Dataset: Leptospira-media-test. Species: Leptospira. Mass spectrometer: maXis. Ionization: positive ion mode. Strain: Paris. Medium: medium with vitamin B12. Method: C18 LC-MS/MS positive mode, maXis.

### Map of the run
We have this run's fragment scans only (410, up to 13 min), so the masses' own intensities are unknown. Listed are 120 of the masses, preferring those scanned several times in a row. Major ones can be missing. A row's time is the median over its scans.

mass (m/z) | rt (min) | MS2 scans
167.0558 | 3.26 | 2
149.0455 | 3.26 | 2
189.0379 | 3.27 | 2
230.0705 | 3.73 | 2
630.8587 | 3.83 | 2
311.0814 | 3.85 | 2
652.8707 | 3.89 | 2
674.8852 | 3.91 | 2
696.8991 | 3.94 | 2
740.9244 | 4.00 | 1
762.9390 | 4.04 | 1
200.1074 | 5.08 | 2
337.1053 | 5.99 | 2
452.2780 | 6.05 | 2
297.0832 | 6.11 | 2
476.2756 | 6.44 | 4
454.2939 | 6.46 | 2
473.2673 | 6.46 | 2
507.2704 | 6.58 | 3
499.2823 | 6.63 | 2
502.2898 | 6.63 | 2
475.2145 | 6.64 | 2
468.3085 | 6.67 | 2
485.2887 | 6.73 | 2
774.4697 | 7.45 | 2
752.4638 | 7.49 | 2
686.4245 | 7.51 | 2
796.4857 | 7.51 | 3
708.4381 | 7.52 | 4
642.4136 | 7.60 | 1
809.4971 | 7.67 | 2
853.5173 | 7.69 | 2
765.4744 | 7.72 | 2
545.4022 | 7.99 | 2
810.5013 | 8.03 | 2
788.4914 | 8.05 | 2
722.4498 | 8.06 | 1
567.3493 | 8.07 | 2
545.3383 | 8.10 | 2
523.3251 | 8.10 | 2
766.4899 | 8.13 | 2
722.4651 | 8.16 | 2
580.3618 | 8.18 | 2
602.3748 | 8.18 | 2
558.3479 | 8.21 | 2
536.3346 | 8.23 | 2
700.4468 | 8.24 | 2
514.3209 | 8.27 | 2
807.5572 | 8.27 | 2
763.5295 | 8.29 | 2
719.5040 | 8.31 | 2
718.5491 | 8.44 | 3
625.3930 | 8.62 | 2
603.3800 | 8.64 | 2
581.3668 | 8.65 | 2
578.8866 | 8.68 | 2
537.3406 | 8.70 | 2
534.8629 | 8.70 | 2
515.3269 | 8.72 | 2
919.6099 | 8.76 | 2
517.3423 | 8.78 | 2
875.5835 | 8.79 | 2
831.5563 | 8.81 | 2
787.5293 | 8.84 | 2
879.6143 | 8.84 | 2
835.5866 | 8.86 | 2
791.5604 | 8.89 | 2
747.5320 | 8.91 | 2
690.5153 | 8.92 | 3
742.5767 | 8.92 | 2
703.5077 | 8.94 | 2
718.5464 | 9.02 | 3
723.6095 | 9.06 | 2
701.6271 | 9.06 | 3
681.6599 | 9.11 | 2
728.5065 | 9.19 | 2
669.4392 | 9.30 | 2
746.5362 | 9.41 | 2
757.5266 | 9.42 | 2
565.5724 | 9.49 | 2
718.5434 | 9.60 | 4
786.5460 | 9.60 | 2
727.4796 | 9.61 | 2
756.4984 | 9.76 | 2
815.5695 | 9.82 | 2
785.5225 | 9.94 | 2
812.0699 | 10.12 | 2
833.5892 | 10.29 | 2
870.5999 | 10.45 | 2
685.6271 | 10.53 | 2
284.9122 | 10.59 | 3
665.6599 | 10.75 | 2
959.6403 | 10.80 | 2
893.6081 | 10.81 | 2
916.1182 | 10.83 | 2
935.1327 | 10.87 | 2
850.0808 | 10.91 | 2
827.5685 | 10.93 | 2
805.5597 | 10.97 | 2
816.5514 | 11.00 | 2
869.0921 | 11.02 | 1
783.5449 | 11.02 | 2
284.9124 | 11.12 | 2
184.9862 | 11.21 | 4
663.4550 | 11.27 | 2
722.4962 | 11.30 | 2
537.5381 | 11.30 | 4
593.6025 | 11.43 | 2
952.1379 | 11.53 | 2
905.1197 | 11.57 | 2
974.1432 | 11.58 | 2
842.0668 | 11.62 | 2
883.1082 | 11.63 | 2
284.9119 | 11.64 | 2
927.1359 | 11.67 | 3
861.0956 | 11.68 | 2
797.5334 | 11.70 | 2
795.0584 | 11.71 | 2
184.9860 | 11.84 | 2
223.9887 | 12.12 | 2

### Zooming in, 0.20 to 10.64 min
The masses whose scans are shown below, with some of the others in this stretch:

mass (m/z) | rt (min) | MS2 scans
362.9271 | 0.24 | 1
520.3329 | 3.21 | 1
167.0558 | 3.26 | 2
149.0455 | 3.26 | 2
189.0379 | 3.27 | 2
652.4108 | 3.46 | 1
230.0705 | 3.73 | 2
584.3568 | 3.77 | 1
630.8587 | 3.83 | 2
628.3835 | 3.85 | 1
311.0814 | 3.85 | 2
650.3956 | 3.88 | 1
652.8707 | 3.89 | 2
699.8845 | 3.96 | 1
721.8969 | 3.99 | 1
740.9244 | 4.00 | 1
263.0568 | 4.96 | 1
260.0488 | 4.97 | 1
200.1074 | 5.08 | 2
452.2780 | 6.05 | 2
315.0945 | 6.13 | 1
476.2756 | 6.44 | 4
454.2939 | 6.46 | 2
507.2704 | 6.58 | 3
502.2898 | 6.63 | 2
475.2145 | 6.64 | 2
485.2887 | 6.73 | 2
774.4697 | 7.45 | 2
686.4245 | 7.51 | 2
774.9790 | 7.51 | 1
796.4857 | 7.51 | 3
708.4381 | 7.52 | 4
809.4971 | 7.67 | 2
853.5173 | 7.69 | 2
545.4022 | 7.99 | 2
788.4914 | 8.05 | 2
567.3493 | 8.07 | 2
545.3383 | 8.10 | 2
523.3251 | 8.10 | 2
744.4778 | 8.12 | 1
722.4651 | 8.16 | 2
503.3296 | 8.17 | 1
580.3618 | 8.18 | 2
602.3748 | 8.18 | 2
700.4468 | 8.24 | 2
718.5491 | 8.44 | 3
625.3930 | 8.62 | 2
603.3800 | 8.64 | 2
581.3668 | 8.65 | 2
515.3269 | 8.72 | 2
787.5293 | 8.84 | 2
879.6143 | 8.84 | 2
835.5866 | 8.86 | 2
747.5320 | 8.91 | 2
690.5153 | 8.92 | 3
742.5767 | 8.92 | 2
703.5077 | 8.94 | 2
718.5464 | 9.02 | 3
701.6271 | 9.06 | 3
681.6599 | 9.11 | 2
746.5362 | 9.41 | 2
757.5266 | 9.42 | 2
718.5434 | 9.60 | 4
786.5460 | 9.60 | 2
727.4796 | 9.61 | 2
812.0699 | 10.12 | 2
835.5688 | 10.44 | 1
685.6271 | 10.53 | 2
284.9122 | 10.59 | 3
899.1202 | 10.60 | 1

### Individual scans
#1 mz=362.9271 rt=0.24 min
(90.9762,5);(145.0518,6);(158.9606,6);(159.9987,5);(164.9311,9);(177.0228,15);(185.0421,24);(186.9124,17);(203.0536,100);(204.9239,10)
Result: Likely salt cluster ion. Confidence 0.80.

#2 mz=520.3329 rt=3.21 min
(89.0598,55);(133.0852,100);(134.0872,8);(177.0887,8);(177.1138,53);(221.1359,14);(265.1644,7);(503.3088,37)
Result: Ion formula C22H50NO12+; adduct and structure open. A better scan would help confirm this. Confidence 0.97.
Peaks: 265.1644 C12H25O6+ | 177.1138 C11H15NO+• | 89.0598 C4H9O2+

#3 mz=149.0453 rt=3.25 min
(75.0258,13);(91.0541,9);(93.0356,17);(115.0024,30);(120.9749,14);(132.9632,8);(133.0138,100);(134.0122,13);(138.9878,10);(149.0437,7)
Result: Ion C6H13S2+, likely [M+H]+ of C6H12S2; structure open. A better scan would help confirm this. Confidence 0.72.
Possible structures for C6H12S2 [M+H]+ (probability): Allyl propyl disulfide, C=CCSSCCC: 0.25 | 1-Propenyl propyl disulfide, CC=CSSCCC: 0.05 | not listed: 0.70
Peaks: 149.0437 precursor | 133.0138 C5H9S2+ (loss of CH4) | 75.0258 C3H7S+ (loss of C3H6S)

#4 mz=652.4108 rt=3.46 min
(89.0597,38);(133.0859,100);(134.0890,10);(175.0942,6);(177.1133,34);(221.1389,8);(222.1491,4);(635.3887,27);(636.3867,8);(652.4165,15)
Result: [M+NH4]+ of C28H58O15, probably HO-PEG14-OH, OCCOCCOCCOCCOCCOCCOCCOCCOCCOCCOCCOCCOCCOCCO. Confidence 0.85.
Possible structures for C28H58O15 [M+NH4]+ (probability): HO-PEG14-OH, OCCOCCOCCOCCOCCOCCOCCOCCOCCOCCOCCOCCOCCOCCO: 0.85 | not listed: 0.15
Peaks: 652.4165 precursor | 222.1491 C13H20NO2+ | 221.1389 C10H21O5+ from *CCOCCOCCOCCOCCO | 89.0597 C4H9O2+ from *CCOCCO

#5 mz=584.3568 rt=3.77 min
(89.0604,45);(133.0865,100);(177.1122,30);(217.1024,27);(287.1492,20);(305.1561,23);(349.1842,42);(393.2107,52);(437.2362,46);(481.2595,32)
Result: Small ions: 89.0604 C4H9O2+. Possible markers: 89.0604 (polyethylene glycol unit).

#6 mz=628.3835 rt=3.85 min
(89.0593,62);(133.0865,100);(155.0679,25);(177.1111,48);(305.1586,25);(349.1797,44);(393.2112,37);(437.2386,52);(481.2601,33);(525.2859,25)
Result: Small ions: 89.0593 C4H9O2+. Possible markers: 89.0593 (polyethylene glycol unit).

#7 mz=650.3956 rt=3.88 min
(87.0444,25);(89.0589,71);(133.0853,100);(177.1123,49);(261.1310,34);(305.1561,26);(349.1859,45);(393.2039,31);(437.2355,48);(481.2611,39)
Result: Small ions: 89.0589 C4H9O2+, 87.0444 C4H7O2+. Possible markers: 89.0589 (polyethylene glycol unit).

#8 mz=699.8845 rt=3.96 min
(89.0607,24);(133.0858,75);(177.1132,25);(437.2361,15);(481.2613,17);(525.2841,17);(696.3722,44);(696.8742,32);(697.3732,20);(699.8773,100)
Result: No annotation.

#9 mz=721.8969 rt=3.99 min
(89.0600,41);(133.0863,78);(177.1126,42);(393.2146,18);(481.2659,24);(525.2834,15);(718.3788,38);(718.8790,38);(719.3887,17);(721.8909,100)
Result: Small ions: 89.0600 C4H9O2+. Possible markers: 89.0600 (polyethylene glycol unit).

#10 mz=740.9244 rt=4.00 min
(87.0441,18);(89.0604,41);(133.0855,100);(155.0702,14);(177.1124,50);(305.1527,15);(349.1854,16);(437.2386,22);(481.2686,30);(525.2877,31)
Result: Small ions: 155.0702 C8H11O3+, 89.0604 C4H9O2+, 87.0441 C4H7O2+. Possible markers: 89.0604 (polyethylene glycol unit).

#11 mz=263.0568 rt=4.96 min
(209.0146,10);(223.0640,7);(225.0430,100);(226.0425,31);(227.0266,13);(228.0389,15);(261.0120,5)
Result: Likely siloxane background ion. Confidence 0.95.

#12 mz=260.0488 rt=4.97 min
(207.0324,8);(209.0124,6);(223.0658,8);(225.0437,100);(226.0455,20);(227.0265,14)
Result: Likely siloxane background ion. Confidence 0.95.

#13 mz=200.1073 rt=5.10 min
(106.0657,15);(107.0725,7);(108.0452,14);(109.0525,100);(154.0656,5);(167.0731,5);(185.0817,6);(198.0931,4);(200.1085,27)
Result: Tentatively 3-(4-methylanilino)phenol, Cc1ccc(Nc2cccc(O)c2)cc1 or a related isomer (C13H13NO, [M+H]+). Confidence 0.50.
Peaks: 200.1085 precursor | 154.0656 C11H8N+ (loss of C2H6O) | 109.0525 C6H7NO+• | 108.0452 C6H6NO+ (loss of C7H8) | 106.0657 C7H8N+ (loss of C6H6O)

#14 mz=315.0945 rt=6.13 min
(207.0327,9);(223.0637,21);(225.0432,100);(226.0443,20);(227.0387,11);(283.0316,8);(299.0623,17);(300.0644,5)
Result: Likely siloxane background ion. Confidence 0.95.

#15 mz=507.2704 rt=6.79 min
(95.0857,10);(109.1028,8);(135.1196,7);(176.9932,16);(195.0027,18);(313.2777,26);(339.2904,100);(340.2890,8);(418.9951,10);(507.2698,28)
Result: Likely the lipid LPG 16:0 (C22H45O9P, [M+Na]+). A better scan would help confirm this. Confidence 0.86.
Peaks: 507.2698 precursor | 339.2904 C21H39O3+ | 195.0027 C3H9NaO6P+ | 176.9932 C3H7NaO5P+ | 95.0857 C7H11+

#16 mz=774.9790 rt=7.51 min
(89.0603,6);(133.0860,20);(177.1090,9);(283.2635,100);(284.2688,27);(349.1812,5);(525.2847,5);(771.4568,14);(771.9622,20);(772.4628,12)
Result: Small ions: 89.0603 C4H9O2+.

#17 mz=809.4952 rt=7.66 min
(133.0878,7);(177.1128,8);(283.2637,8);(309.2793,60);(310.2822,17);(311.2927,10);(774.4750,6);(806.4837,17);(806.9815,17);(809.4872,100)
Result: Not annotated.

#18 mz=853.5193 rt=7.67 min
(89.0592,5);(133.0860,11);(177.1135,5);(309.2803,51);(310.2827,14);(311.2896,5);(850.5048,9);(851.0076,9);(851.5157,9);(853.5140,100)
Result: Small ions: 89.0592 C4H9O2+.

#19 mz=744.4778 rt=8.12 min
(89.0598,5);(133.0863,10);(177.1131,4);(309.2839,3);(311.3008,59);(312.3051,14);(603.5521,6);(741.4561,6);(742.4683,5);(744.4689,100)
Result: Small ions: 89.0598 C4H9O2+.

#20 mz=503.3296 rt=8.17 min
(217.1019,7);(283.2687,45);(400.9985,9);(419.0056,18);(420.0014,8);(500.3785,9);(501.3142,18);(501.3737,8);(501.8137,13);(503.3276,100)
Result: Not annotated.

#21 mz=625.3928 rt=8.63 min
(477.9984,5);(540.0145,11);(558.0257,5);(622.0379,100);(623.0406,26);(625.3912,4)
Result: Ion formula probably C34H57O10+. This spectrum alone may not be enough to confirm it. Some main peaks are unassigned, so the spectrum may be mixed.

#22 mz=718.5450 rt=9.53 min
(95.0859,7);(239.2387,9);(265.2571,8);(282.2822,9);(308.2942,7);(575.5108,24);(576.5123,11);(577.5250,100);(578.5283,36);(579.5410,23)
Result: Precursor loses C2H8NO4P to 577.5250. Small ions: 95.0859 C7H11+.

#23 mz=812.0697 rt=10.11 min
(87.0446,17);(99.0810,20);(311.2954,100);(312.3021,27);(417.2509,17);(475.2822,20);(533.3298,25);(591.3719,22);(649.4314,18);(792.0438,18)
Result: Small ions: 99.0810 C6H11O+, 87.0446 C4H7O2+.

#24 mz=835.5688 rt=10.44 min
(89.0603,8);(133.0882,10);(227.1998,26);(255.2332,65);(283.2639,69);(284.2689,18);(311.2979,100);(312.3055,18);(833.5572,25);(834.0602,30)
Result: Small ions: 89.0603 C4H9O2+.

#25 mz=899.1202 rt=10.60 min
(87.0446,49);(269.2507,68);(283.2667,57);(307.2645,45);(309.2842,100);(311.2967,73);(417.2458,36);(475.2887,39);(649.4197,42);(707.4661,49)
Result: Small ions: 87.0446 C4H7O2+.

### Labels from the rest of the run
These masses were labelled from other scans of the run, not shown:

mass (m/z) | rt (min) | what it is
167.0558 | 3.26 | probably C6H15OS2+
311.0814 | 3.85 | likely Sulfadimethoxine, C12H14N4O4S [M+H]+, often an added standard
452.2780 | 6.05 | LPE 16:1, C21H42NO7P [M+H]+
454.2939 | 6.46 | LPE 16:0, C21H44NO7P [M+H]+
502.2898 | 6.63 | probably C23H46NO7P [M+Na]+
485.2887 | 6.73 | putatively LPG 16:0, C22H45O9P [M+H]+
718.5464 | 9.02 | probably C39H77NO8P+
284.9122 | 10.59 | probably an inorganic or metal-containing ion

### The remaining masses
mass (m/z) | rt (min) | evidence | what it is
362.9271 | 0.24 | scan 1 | probably a salt cluster ion
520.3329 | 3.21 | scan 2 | probably C22H50NO12+
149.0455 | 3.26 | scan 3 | probably C6H12S2 [M+H]+
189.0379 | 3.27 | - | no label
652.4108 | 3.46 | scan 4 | likely HO-PEG14-OH, C28H58O15 [M+NH4]+, usually a lab contaminant
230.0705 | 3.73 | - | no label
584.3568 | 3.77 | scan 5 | no label
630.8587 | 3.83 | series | likely a PEG-type polymer or detergent, one of a series with steps of C2H4O
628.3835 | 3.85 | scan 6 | no label
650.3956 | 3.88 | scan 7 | no label
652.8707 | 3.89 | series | likely a PEG-type polymer or detergent, one of a series with steps of C2H4O
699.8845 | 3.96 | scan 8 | no label
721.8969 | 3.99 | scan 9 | no label
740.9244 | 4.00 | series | likely a PEG-type polymer or detergent, one of a series with steps of C2H4O
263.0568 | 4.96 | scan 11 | probably a siloxane background ion
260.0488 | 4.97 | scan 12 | probably a siloxane background ion
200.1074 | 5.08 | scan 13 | tentatively 3-(4-methylanilino)phenol or an isomer, C13H13NO [M+H]+
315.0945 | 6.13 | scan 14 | probably a siloxane background ion
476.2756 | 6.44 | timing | probably [M+Na]+ of the molecule that gives 454.2939 (LPE 16:0)
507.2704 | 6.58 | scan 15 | likely LPG 16:0, C22H45O9P [M+Na]+
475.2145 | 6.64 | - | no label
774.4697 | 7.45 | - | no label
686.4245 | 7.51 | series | likely a PEG-type polymer or detergent, one of a series with steps of C2H4O
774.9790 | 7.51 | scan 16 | no label
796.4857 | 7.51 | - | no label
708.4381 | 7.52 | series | likely a PEG-type polymer or detergent, one of a series with steps of C2H4O
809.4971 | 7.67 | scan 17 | no label
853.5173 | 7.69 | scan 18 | no label
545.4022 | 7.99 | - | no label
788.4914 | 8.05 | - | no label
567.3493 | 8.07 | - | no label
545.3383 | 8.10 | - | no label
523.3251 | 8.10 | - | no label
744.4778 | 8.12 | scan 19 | no label
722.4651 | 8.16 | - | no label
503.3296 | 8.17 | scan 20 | no label
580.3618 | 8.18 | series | likely a PEG-type polymer or detergent, one of a series with steps of C2H4O
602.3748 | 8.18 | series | likely a PEG-type polymer or detergent, one of a series with steps of C2H4O
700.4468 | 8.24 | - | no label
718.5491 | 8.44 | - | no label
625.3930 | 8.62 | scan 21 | tentatively C34H57O10+ (the spectrum may be mixed), in a PEG-type series, so probably a contaminant
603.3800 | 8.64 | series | likely a PEG-type polymer or detergent, one of a series with steps of C2H4O
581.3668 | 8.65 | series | likely a PEG-type polymer or detergent, one of a series with steps of C2H4O
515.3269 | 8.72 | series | likely a PEG-type polymer or detergent, one of a series with steps of C2H4O
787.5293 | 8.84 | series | likely a PEG-type polymer or detergent, one of a series with steps of C2H4O
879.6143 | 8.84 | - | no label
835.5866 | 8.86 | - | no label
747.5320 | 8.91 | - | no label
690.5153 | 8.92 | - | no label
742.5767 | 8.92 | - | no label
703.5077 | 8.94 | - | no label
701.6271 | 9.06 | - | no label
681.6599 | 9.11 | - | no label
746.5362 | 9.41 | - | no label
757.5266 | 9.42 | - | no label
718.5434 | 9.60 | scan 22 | no label
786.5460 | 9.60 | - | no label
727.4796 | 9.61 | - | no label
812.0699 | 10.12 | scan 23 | no label
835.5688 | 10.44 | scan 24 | no label
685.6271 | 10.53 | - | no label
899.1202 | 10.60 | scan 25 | no label

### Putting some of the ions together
- At 6.46 min, 2 masses probably come from one molecule, LPE 16:0 (C21H44NO7P): 454.2939 [M+H]+ and 476.2756 [M+Na]+.